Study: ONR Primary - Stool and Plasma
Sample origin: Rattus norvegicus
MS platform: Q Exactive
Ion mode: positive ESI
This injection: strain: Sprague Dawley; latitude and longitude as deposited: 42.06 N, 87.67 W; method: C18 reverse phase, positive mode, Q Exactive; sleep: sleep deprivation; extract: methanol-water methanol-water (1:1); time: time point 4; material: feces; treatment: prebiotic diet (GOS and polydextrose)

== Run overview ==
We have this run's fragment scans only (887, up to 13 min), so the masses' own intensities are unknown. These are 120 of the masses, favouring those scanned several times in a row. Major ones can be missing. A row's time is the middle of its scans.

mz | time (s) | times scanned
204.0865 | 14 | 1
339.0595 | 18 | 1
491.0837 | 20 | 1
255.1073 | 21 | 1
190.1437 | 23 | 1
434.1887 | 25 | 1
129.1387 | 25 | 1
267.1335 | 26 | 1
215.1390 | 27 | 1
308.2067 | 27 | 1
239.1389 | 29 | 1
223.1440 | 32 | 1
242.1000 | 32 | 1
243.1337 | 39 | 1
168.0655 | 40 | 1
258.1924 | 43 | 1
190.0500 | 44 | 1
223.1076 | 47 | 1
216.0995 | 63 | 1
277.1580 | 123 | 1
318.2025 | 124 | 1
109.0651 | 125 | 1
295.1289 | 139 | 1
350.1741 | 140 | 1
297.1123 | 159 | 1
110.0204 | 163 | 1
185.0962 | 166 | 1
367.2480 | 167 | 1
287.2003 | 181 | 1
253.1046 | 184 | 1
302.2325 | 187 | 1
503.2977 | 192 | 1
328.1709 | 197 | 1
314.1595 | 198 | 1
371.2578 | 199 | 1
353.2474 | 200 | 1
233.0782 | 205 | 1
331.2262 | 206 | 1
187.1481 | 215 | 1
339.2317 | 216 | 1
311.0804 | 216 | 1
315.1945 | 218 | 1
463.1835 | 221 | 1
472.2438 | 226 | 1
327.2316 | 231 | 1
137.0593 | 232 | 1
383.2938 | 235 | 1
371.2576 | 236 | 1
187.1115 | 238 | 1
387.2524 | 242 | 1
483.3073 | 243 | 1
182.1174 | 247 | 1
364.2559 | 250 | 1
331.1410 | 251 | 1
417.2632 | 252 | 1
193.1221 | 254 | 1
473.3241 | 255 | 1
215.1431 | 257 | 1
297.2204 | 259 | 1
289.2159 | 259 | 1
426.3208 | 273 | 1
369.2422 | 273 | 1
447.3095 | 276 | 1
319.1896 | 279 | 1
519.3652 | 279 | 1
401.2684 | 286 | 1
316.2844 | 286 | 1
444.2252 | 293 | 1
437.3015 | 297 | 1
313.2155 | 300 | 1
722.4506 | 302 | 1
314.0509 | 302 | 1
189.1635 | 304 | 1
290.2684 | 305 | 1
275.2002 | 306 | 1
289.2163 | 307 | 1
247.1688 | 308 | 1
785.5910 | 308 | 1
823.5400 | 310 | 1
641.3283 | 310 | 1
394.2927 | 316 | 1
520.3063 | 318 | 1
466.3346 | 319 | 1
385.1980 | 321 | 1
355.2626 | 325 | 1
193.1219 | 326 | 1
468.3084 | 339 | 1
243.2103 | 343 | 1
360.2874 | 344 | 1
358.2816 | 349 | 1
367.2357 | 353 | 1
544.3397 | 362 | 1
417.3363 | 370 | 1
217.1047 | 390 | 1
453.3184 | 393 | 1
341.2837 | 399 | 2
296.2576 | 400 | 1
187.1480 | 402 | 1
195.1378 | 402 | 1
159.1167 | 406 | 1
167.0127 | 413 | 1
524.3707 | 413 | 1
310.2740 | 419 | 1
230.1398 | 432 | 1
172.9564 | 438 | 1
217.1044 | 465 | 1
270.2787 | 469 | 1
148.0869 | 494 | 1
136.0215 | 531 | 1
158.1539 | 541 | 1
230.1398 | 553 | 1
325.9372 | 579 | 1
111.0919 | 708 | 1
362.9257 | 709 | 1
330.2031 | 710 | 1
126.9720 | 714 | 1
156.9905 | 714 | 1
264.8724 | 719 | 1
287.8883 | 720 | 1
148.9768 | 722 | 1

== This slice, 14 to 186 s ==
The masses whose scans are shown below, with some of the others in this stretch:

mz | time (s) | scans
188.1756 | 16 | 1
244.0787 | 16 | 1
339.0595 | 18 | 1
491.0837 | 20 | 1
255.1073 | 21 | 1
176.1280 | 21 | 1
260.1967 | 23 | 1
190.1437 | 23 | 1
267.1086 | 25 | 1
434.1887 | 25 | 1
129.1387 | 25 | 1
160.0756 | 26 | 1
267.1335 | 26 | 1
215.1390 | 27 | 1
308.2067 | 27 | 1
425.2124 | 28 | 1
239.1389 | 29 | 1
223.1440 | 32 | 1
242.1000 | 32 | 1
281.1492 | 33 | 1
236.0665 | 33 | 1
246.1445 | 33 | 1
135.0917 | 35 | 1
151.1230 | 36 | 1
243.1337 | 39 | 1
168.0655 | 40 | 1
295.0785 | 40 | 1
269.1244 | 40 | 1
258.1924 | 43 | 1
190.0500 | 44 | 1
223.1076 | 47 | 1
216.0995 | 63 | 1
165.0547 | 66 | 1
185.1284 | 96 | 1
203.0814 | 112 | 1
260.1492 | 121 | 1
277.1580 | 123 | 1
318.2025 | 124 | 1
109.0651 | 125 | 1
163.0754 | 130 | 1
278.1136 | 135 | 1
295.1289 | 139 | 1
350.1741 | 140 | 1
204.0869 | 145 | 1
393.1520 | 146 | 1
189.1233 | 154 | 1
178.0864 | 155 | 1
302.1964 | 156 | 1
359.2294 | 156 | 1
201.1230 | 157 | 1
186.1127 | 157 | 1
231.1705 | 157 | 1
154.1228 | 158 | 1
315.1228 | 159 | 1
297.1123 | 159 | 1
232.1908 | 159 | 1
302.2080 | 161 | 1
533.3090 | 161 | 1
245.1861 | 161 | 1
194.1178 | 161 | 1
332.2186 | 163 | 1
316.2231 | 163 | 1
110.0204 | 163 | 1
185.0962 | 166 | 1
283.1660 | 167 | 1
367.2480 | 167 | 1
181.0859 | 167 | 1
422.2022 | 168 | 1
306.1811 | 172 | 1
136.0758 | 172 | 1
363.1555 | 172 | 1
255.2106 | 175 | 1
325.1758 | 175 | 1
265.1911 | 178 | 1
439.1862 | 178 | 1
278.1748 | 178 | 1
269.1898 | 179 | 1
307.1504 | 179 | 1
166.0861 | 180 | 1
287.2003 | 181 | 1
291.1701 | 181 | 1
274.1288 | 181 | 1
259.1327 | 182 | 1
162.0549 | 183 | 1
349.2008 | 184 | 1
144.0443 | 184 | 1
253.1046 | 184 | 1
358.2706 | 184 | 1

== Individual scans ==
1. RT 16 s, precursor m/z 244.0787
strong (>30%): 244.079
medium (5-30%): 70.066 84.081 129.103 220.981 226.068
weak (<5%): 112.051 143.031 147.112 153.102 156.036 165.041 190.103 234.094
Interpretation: C8H15NNaO6+; most likely C8H15NO6 as [M+Na]+. No structure assigned. Estimated probability 0.92. Class: Organooxygen compounds.
Chance of each structure for C8H15NO6 [M+Na]+:
  0.23 CN(C=O)C1C(O)OC(CO)C(O)C1O
  0.08 N-acetylglucosamine, CC(=O)NC1C(O)OC(CO)C(O)C1O
  0.04 N-Acetyl-D-Mannosamine, CC(=O)NC(C=O)C(O)C(O)C(O)CO
  0.65 other
Peak formulas, by exact mass:
  70.066 C4H8N+
  84.081 C5H10N+
  143.031 C4H8NaO4+
  226.068 C8H13NNaO5+ (loss of H2O)
  244.079 C8H15NNaO6+ (precursor)

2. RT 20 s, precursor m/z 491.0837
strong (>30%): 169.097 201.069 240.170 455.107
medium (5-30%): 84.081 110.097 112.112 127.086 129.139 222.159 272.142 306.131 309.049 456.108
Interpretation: Low-mass fragments fit 169.097 C8H13N2O2+, 129.139 C7H17N2+, 127.086 C6H11N2O+, 112.112 C7H14N+, 110.097 C7H12N+, 84.081 C5H10N+.

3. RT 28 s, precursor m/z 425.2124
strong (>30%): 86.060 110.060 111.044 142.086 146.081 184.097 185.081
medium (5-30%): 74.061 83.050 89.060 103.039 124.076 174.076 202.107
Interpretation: Low-mass fragments fit 146.081 C6H12NO3+, 142.086 C7H12NO2+, 124.076 C7H10NO+, 111.044 C6H7O2+, 110.060 C6H8NO+, 103.039 C4H7O3+, 89.060 C4H9O2+, 86.060 C4H8NO+, 83.050 C5H7O+, 74.061 C3H8NO+.

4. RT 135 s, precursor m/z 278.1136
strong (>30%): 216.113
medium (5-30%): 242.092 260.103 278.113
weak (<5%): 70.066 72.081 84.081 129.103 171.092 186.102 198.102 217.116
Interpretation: C13H16N3O4+; most likely C13H15N3O4 as [M+H]+. No structure assigned. Estimated probability 0.72.
Peak formulas, by exact mass:
  70.066 C4H8N+
  198.102 C12H12N3+ (loss of CH4O4)
  216.113 C12H14N3O+ (loss of CH2O3)
  260.103 C13H14N3O3+ (loss of H2O)
  278.113 C13H16N3O4+ (precursor)

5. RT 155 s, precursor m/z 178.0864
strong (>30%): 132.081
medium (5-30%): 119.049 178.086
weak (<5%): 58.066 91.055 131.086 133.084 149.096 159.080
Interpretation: C10H12NO2+; most likely C10H11NO2 as [M+H]+. No structure assigned. Estimated probability 0.95.
Chance of each structure for C10H11NO2 [M+H]+:
  0.12 1,2,3,4-Tetrahydroisoquinoline-3-carboxylic acid, O=C(O)C1Cc2ccccc2CN1
  0.03 O=C(O)C1NCCc2ccccc21
  0.85 other
Peak formulas, by exact mass:
  58.066 C3H8N+
  91.055 C7H7+ (loss of C3H5NO2)
  119.049 C8H7O+ (loss of C2H5NO)
  132.081 C9H10N+ (loss of CH2O2)
  178.086 C10H12NO2+ (precursor)

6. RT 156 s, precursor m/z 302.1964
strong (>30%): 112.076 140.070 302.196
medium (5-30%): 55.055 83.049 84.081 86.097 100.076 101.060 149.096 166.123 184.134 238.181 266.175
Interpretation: C15H28NO5+; most likely C15H27NO5 as [M+H]+. No structure assigned. Estimated probability 0.91.
Peak formulas, by exact mass:
  55.055 C4H7+
  83.049 C5H7O+
  84.081 C5H10N+
  86.097 C5H12N+
  100.076 C5H10NO+
  101.060 C5H9O2+
  112.076 C6H10NO+
  140.070 C7H10NO2+
  149.096 C10H13O+
  166.123 C10H16NO+
  184.134 C10H18NO2+
  238.181 C14H24NO2+ (loss of CH2O2 + H2O)
  266.175 C15H24NO3+ (loss of 2 H2O)
  302.196 C15H28NO5+ (precursor)

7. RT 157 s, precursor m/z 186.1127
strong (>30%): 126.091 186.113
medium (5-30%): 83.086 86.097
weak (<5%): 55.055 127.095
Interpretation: Ion formula C9H16NO3+; adduct and structure open. Estimated probability 0.99.
Peak formulas, by exact mass:
  83.086 C6H11+
  86.097 C5H12N+
  126.091 C7H12NO+ (loss of C2H4O2)
  186.113 C9H16NO3+ (precursor)

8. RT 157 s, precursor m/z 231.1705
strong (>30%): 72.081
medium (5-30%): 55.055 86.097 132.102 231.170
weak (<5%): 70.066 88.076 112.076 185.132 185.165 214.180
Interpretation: C11H23N2O3+; most likely C11H22N2O3 as [M+H]+. No structure assigned. Estimated probability 0.99.
Chance of each structure for C11H22N2O3 [M+H]+:
  0.08 Valylleucine, CC(C)CC(NC(=O)C(N)C(C)C)C(=O)O
  0.05 ValylIsoleucine, CCC(C)C(NC(=O)C(N)C(C)C)C(=O)O
  0.87 other
Peak formulas, by exact mass:
  55.055 C4H7+
  72.081 C4H10N+
  86.097 C5H12N+
  112.076 C6H10NO+
  132.102 C6H14NO2+ (loss of C5H9NO)
  231.170 C11H23N2O3+ (precursor)

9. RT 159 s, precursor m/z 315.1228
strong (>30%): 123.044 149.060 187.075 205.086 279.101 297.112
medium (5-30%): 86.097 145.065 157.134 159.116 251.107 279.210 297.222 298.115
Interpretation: C18H19O5+ fits the precursor's mass; [M+H]+ of C18H18O5. Structure not assigned.
Peak formulas, by exact mass:
  123.044 C7H7O2+
  145.065 C10H9O+
  149.060 C9H9O2+
  159.116 C12H15+
  187.075 C12H11O2+
  205.086 C12H13O3+
  251.107 C17H15O2+ (loss of CH2O2 + H2O)
  279.101 C18H15O3+ (loss of 2 H2O)
  297.112 C18H17O4+ (loss of H2O)

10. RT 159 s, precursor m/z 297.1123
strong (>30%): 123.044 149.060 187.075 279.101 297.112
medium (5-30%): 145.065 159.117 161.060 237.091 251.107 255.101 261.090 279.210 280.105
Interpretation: Appears at about the same time as scan 9, and the two masses fit one molecule, C18H18O5, as [M+H]+ there and [M+H-H2O]+ here. That would make the ion C18H17O4+.
Peak formulas, by exact mass:
  123.044 C7H7O2+
  145.065 C10H9O+
  149.060 C9H9O2+
  161.060 C10H9O2+
  187.075 C12H11O2+
  237.091 C16H13O2+ (loss of C2H4O2)
  251.107 C17H15O2+ (loss of CH2O2)
  255.101 C16H15O3+ (loss of C2H2O)
  279.101 C18H15O3+ (loss of H2O)
  297.112 C18H17O4+ (precursor)

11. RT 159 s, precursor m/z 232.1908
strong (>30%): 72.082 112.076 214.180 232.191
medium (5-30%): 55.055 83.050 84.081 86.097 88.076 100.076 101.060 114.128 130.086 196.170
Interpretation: C12H26NO3+; most likely C12H25NO3 as [M+H]+. No structure assigned. Estimated probability 0.98.
Peak formulas, by exact mass:
  55.055 C4H7+
  72.082 C4H10N+
  83.050 C5H7O+
  84.081 C5H10N+
  86.097 C5H12N+
  88.076 C4H10NO+
  100.076 C5H10NO+
  101.060 C5H9O2+
  112.076 C6H10NO+
  114.128 C7H16N+
  130.086 C6H12NO2+
  196.170 C12H22NO+ (loss of 2 H2O)
  214.180 C12H24NO2+ (loss of H2O)
  232.191 C12H26NO3+ (precursor)

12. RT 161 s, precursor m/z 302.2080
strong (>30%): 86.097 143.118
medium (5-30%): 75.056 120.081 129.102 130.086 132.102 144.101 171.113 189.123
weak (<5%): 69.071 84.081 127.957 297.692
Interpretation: C14H28N3O4+; most likely C14H27N3O4 as [M+H]+. No structure assigned. Estimated probability 0.96.
Chance of each structure for C14H27N3O4 [M+H]+:
  0.17 Gly-Ile-Ile, CCC(C)C(NC(=O)C(NC(=O)CN)C(C)CC)C(=O)O
  0.05 Gly-Leu-Ile, CCC(C)C(NC(=O)C(CC(C)C)NC(=O)CN)C(=O)O
  0.04 Gly-Ile-Leu, CCC(C)C(NC(=O)CN)C(=O)NC(CC(C)C)C(=O)O
  0.74 other
Peak formulas, by exact mass:
  69.071 C5H9+
  75.056 C2H7N2O+
  86.097 C5H12N+
  120.081 C8H10N+
  129.102 C6H13N2O+
  130.086 C6H12NO2+
  132.102 C6H14NO2+
  143.118 C7H15N2O+
  144.101 C7H14NO2+
  171.113 C8H15N2O2+
  189.123 C8H17N2O3+

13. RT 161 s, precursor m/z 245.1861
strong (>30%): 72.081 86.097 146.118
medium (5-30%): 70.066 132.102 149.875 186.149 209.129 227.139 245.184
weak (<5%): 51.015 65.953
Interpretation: C12H25N2O3+; most likely C12H24N2O3 as [M+H]+. No structure assigned. Estimated probability 0.97.
Peak formulas, by exact mass:
  70.066 C4H8N+
  72.081 C4H10N+
  86.097 C5H12N+
  132.102 C6H14NO2+
  146.118 C7H16NO2+ (loss of C5H9NO)
  186.149 C10H20NO2+ (loss of C2H5NO)
  245.184 C12H25N2O3+ (precursor)

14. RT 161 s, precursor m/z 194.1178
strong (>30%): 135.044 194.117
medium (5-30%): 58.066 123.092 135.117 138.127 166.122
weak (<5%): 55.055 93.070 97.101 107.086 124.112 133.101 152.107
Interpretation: Ion formula C11H16NO2+; adduct and structure open. Estimated probability 1.00.
Peak formulas, by exact mass:
  55.055 C4H7+
  58.066 C3H8N+
  93.070 C7H9+
  97.101 C7H13+ (loss of C4H3NO2)
  107.086 C8H11+ (loss of C3H5NO2)
  124.112 C8H14N+ (loss of C3H2O2)
  133.101 C10H13+ (loss of CH3NO2)
  135.044 C8H7O2+ (loss of C3H9N)
  135.117 C10H15+ (loss of CHNO2)
  138.127 C9H16N+ (loss of C2O2)
  152.107 C9H14NO+ (loss of C2H2O)
  166.122 C10H16NO+ (loss of CO)
  194.117 C11H16NO2+ (precursor)

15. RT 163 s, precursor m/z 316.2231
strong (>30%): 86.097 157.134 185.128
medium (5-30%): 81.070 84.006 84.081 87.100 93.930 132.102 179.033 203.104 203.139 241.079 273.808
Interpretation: C15H30N3O4+; most likely C15H29N3O4 as [M+H]+. No structure assigned. Estimated probability 0.97.
Chance of each structure for C15H29N3O4 [M+H]+:
  0.13 Leu-Ala-Leu, CC(C)CC(N)C(=O)NC(C)C(=O)NC(CC(C)C)C(=O)O
  0.87 other
Peak formulas, by exact mass:
  81.070 C6H9+
  84.081 C5H10N+
  86.097 C5H12N+
  132.102 C6H14NO2+
  157.134 C8H17N2O+
  185.128 C9H17N2O2+
  203.139 C9H19N2O3+

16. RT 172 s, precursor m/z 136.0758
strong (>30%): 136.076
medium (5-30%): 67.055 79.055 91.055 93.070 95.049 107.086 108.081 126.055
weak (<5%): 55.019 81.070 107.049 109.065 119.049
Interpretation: Ion formula C8H10NO+; adduct and structure open. Estimated probability 1.00.
Peak formulas, by exact mass:
  55.019 C3H3O+ (loss of C5H7N)
  67.055 C5H7+ (loss of C3H3NO)
  79.055 C6H7+ (loss of C2H3NO)
  81.070 C6H9+ (loss of C2HNO)
  91.055 C7H7+ (loss of CH3NO)
  93.070 C7H9+ (loss of HNCO)
  95.049 C6H7O+ (loss of C2H3N)
  107.049 C7H7O+ (loss of CH3N)
  108.081 C7H10N+ (loss of CO)
  109.065 C7H9O+ (loss of HCN)
  119.049 C8H7O+ (loss of NH3)
  136.076 C8H10NO+ (precursor)

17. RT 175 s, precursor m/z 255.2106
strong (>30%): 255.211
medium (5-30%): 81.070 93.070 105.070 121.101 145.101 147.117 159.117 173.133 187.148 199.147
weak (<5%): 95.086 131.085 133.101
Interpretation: Ion formula C19H27+; adduct and structure open. Estimated probability 1.00.
Peak formulas, by exact mass:
  81.070 C6H9+
  93.070 C7H9+
  95.086 C7H11+
  105.070 C8H9+
  121.101 C9H13+
  131.085 C10H11+
  133.101 C10H13+
  145.101 C11H13+
  147.117 C11H15+
  159.117 C12H15+ (loss of C7H12)
  173.133 C13H17+ (loss of C6H10)
  187.148 C14H19+ (loss of C5H8)
  255.211 C19H27+ (precursor)

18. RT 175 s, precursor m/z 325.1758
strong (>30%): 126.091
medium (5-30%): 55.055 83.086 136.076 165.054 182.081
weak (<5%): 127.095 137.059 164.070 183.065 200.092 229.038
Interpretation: Best ion formula, uncertain: C16H25N2O5+. Estimated probability 0.58.
Peak formulas, by exact mass:
  55.055 C4H7+
  83.086 C6H11+
  126.091 C7H12NO+
  136.076 C8H10NO+
  164.070 C9H10NO2+
  165.054 C9H9O3+
  182.081 C9H12NO3+
  200.092 C9H14NO4+

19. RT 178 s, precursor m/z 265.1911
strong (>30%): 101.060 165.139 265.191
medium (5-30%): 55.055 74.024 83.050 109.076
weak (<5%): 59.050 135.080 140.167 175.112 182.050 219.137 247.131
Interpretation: Best ion formula, uncertain: C15H25N2O2+. Estimated probability 0.63.
Peak formulas, by exact mass:
  55.055 C4H7+
  59.050 C3H7O+
  74.024 C2H4NO2+
  83.050 C5H7O+
  101.060 C5H9O2+
  109.076 C6H9N2+
  135.080 C9H11O+
  165.139 C10H17N2+
  175.112 C12H15O+ (loss of C3H10N2O)
  265.191 C15H25N2O2+ (precursor)

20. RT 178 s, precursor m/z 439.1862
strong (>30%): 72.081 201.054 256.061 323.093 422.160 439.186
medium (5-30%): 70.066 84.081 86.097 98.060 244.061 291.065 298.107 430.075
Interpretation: Best ion formula, uncertain: C24H27N2O6+. Estimated probability 0.88.
Peak formulas, by exact mass:
  70.066 C4H8N+
  72.081 C4H10N+
  84.081 C5H10N+
  86.097 C5H12N+
  98.060 C5H8NO+
  201.054 C12H9O3+
  244.061 C13H10NO4+
  256.061 C14H10NO4+
  291.065 C18H11O4+
  298.107 C17H16NO4+
  323.093 C19H15O5+
  422.160 C24H24NO6+ (loss of NH3)
  439.186 C24H27N2O6+ (precursor)

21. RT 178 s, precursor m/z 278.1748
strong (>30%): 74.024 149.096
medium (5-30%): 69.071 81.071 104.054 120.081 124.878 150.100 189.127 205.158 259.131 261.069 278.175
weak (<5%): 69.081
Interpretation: Ion formula C16H24NO3+; adduct and structure open. Estimated probability 0.99.
Peak formulas, by exact mass:
  69.071 C5H9+
  74.024 C2H4NO2+
  81.071 C6H9+
  120.081 C8H10N+
  149.096 C10H13O+
  189.127 C13H17O+ (loss of C3H7NO2)
  278.175 C16H24NO3+ (precursor)

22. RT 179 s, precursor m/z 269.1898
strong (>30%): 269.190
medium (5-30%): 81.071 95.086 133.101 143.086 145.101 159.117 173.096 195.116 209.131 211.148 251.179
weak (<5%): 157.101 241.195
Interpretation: Ion formula C19H25O+; adduct and structure open. Estimated probability 1.00.
Peak formulas, by exact mass:
  81.071 C6H9+
  95.086 C7H11+
  133.101 C10H13+
  143.086 C11H11+
  145.101 C11H13+
  157.101 C12H13+
  159.117 C12H15+
  173.096 C12H13O+ (loss of C7H12)
  195.116 C15H15+ (loss of C4H10O)
  211.148 C16H19+ (loss of C3H6O)
  241.195 C18H25+ (loss of CO)
  251.179 C19H23+ (loss of H2O)
  269.190 C19H25O+ (precursor)

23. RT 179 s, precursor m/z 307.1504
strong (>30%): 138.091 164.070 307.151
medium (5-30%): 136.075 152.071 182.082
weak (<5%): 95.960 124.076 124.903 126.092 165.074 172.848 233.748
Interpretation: Low-mass fragments fit 138.091 C8H12NO+. Tentative formulas, best first: C12H23N2O7+ 0.36.

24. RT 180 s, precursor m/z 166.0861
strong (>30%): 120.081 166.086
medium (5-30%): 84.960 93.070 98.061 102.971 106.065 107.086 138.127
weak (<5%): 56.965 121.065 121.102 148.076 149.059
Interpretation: C9H12NO2+; most likely C9H11NO2 as [M+H]+. No structure assigned. Estimated probability 0.84.
Chance of each structure for C9H11NO2 [M+H]+:
  0.34 3-(4-Aminophenyl)propionic acid, Nc1ccc(CCC(=O)O)cc1
  0.03 3-(3-aminophenyl)propanoic acid, Nc1cccc(CCC(=O)O)c1
  0.63 other
Peak formulas, by exact mass:
  93.070 C7H9+ (loss of C2H3NO2)
  98.061 C5H8NO+ (loss of C4H4O)
  106.065 C7H8N+ (loss of C2H4O2)
  107.086 C8H11+ (loss of CHNO2)
  120.081 C8H10N+ (loss of CH2O2)
  121.065 C8H9O+ (loss of CH3NO)
  148.076 C9H10NO+ (loss of H2O)
  149.059 C9H9O2+ (loss of NH3)
  166.086 C9H12NO2+ (precursor)

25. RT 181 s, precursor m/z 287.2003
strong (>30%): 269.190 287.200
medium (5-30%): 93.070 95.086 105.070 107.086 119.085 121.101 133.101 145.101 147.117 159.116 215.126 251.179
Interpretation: Mass differences fit H2O to 269.190, 2 H2O to 251.179. Low-mass fragments fit 147.117 C11H15+, 145.101 C11H13+, 133.101 C10H13+, 121.101 C9H13+, 119.085 C9H11+, 107.086 C8H11+, 105.070 C8H9+, 95.086 C7H11+, 93.070 C7H9+.

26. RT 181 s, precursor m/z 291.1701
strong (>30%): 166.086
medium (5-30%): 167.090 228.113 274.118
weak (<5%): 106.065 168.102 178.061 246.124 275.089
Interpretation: Best ion formula, uncertain: C16H23N2O3+. Estimated probability 0.53.
Peak formulas, by exact mass:
  166.086 C9H12NO2+

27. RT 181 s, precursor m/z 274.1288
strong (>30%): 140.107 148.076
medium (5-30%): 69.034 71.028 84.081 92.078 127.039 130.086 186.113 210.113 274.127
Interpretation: Best ion formula, uncertain: C12H20NO6+. This ion alone may not settle the call. Estimated probability 0.51.
Peak formulas, by exact mass:
  69.034 C4H5O+
  84.081 C5H10N+
  127.039 C6H7O3+
  130.086 C6H12NO2+
  140.107 C8H14NO+
  148.076 C9H10NO+
  186.113 C9H16NO3+ (loss of C3H4O3)
  210.113 C11H16NO3+ (loss of CH2O2 + H2O)
  274.127 C12H20NO6+ (precursor)

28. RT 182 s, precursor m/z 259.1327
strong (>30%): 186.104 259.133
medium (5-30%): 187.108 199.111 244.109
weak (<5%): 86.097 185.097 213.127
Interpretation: Ion formula C16H19O3+; adduct and structure open. Estimated probability 0.99.
Peak formulas, by exact mass:
  186.104 C13H14O+•
  199.111 C14H15O+ (loss of C2H4O2)
  244.109 C15H16O3+•
  259.133 C16H19O3+ (precursor)

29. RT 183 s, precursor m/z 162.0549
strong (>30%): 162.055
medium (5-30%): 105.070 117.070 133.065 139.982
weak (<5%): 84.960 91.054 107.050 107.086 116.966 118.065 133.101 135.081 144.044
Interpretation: Best ion formula, uncertain: C9H8NO2+.

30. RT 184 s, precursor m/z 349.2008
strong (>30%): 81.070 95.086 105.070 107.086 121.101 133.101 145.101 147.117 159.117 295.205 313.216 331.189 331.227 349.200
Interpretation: Low-mass fragments fit 159.117 C12H15+, 147.117 C11H15+, 145.101 C11H13+, 133.101 C10H13+, 121.101 C9H13+, 107.086 C8H11+, 105.070 C8H9+, 95.086 C7H11+, 81.070 C6H9+.

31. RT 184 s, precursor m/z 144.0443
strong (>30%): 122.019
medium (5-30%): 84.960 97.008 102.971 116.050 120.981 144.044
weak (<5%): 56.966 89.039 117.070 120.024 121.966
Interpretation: Best ion formula, uncertain: C9H6NO+. A better scan would help confirm this. Some main peaks are unassigned, so the spectrum may be mixed.

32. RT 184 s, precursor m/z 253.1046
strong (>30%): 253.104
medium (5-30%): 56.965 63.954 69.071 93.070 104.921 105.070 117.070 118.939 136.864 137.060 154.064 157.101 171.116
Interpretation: Best ion formula, uncertain: C11H18NaO5+. This ion alone may not settle the call.

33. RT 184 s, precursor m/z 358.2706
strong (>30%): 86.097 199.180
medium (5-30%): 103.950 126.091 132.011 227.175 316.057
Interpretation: C18H36N3O4+; most likely C18H35N3O4 as [M+H]+. No structure assigned. Estimated probability 0.95.
Chance of each structure for C18H35N3O4 [M+H]+:
  0.15 Leu-leu-leu, CC(C)CC(N)C(=O)NC(CC(C)C)C(=O)NC(CC(C)C)C(=O)O
  0.04 Ile-Ile-Ile, CCC(C)C(N)C(=O)NC(C(=O)NC(C(=O)O)C(C)CC)C(C)CC
  0.81 other
Peak formulas, by exact mass:
  86.097 C5H12N+
  126.091 C7H12NO+
  227.175 C12H23N2O2+

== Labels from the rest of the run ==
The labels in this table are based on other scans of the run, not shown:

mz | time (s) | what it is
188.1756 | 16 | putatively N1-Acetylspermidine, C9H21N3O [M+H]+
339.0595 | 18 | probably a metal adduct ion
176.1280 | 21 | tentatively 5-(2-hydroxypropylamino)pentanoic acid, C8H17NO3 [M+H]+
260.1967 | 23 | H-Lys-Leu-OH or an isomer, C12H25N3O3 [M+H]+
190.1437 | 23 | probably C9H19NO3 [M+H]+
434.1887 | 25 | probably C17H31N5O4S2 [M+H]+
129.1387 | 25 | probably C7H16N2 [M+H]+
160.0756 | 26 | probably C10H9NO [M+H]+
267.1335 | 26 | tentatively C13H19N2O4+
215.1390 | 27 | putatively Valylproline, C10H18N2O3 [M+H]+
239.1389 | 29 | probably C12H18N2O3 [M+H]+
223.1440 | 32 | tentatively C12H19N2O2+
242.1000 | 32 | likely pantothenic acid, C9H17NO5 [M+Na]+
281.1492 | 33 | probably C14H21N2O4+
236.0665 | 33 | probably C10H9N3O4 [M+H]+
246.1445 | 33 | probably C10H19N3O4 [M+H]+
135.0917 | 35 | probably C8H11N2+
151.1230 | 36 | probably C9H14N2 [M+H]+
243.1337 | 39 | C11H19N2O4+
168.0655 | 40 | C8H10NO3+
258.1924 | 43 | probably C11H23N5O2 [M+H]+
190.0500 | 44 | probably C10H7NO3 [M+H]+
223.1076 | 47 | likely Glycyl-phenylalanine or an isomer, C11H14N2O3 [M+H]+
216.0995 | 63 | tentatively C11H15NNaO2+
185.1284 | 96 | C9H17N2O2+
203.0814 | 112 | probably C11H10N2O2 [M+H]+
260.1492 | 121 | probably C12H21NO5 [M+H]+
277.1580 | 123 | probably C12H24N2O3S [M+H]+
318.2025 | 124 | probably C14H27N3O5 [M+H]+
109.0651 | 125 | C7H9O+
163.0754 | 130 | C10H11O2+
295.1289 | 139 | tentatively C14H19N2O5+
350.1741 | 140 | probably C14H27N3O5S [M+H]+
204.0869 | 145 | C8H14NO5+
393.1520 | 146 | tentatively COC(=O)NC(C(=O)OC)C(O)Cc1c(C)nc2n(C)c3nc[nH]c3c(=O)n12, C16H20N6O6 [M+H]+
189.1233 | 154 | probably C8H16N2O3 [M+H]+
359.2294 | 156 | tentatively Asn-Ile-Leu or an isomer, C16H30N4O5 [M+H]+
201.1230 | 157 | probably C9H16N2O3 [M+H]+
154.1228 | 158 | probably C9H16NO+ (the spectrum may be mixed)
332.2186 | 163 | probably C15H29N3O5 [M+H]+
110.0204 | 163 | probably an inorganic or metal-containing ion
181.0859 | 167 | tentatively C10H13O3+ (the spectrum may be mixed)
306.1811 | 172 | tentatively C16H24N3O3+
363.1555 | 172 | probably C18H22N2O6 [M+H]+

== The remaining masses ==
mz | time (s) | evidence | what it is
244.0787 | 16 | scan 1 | probably C8H15NO6 [M+Na]+
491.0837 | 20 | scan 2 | unassigned
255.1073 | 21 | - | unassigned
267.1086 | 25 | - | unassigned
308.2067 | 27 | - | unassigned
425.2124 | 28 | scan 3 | unassigned
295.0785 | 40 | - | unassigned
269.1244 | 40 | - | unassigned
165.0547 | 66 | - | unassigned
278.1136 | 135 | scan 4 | probably C13H15N3O4 [M+H]+
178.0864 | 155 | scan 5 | probably C10H11NO2 [M+H]+
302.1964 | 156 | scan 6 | probably C15H27NO5 [M+H]+
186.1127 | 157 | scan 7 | C9H16NO3+
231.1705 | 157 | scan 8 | probably C11H22N2O3 [M+H]+
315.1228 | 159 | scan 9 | probably C18H18O5 [M+H]+
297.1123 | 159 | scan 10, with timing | probably [M+H-H2O]+ of the molecule that gives 315.1228 (C18H18O5)
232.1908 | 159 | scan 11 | probably C12H25NO3 [M+H]+
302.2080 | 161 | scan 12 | probably C14H27N3O4 [M+H]+
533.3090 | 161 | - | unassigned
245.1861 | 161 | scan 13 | probably C12H24N2O3 [M+H]+
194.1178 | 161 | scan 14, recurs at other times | C11H16NO2+ (perhaps background, or a peak's tail)
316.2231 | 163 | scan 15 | probably C15H29N3O4 [M+H]+
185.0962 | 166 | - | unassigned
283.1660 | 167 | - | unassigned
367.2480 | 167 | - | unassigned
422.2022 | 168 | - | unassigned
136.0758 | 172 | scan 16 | C8H10NO+
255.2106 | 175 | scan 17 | C19H27+
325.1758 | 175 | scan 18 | tentatively C16H25N2O5+
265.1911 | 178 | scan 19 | tentatively C15H25N2O2+
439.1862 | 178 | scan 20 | tentatively C24H27N2O6+
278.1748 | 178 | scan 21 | C16H24NO3+
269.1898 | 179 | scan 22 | C19H25O+
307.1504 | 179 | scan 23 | unassigned
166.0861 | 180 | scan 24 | probably C9H11NO2 [M+H]+
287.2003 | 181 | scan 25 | unassigned
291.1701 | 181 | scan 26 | tentatively C16H23N2O3+
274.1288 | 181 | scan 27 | tentatively C12H20NO6+
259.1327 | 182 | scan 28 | C16H19O3+
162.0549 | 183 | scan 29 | tentatively C9H8NO2+
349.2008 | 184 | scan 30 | unassigned
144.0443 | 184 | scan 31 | tentatively C9H6NO+ (the spectrum may be mixed)
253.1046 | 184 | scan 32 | tentatively C11H18NaO5+
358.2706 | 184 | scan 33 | probably C18H35N3O4 [M+H]+

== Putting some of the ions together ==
- At 159 s, 2 masses probably come from one molecule, C18H18O5: 315.1228 [M+H]+ and 297.1123 [M+H-H2O]+.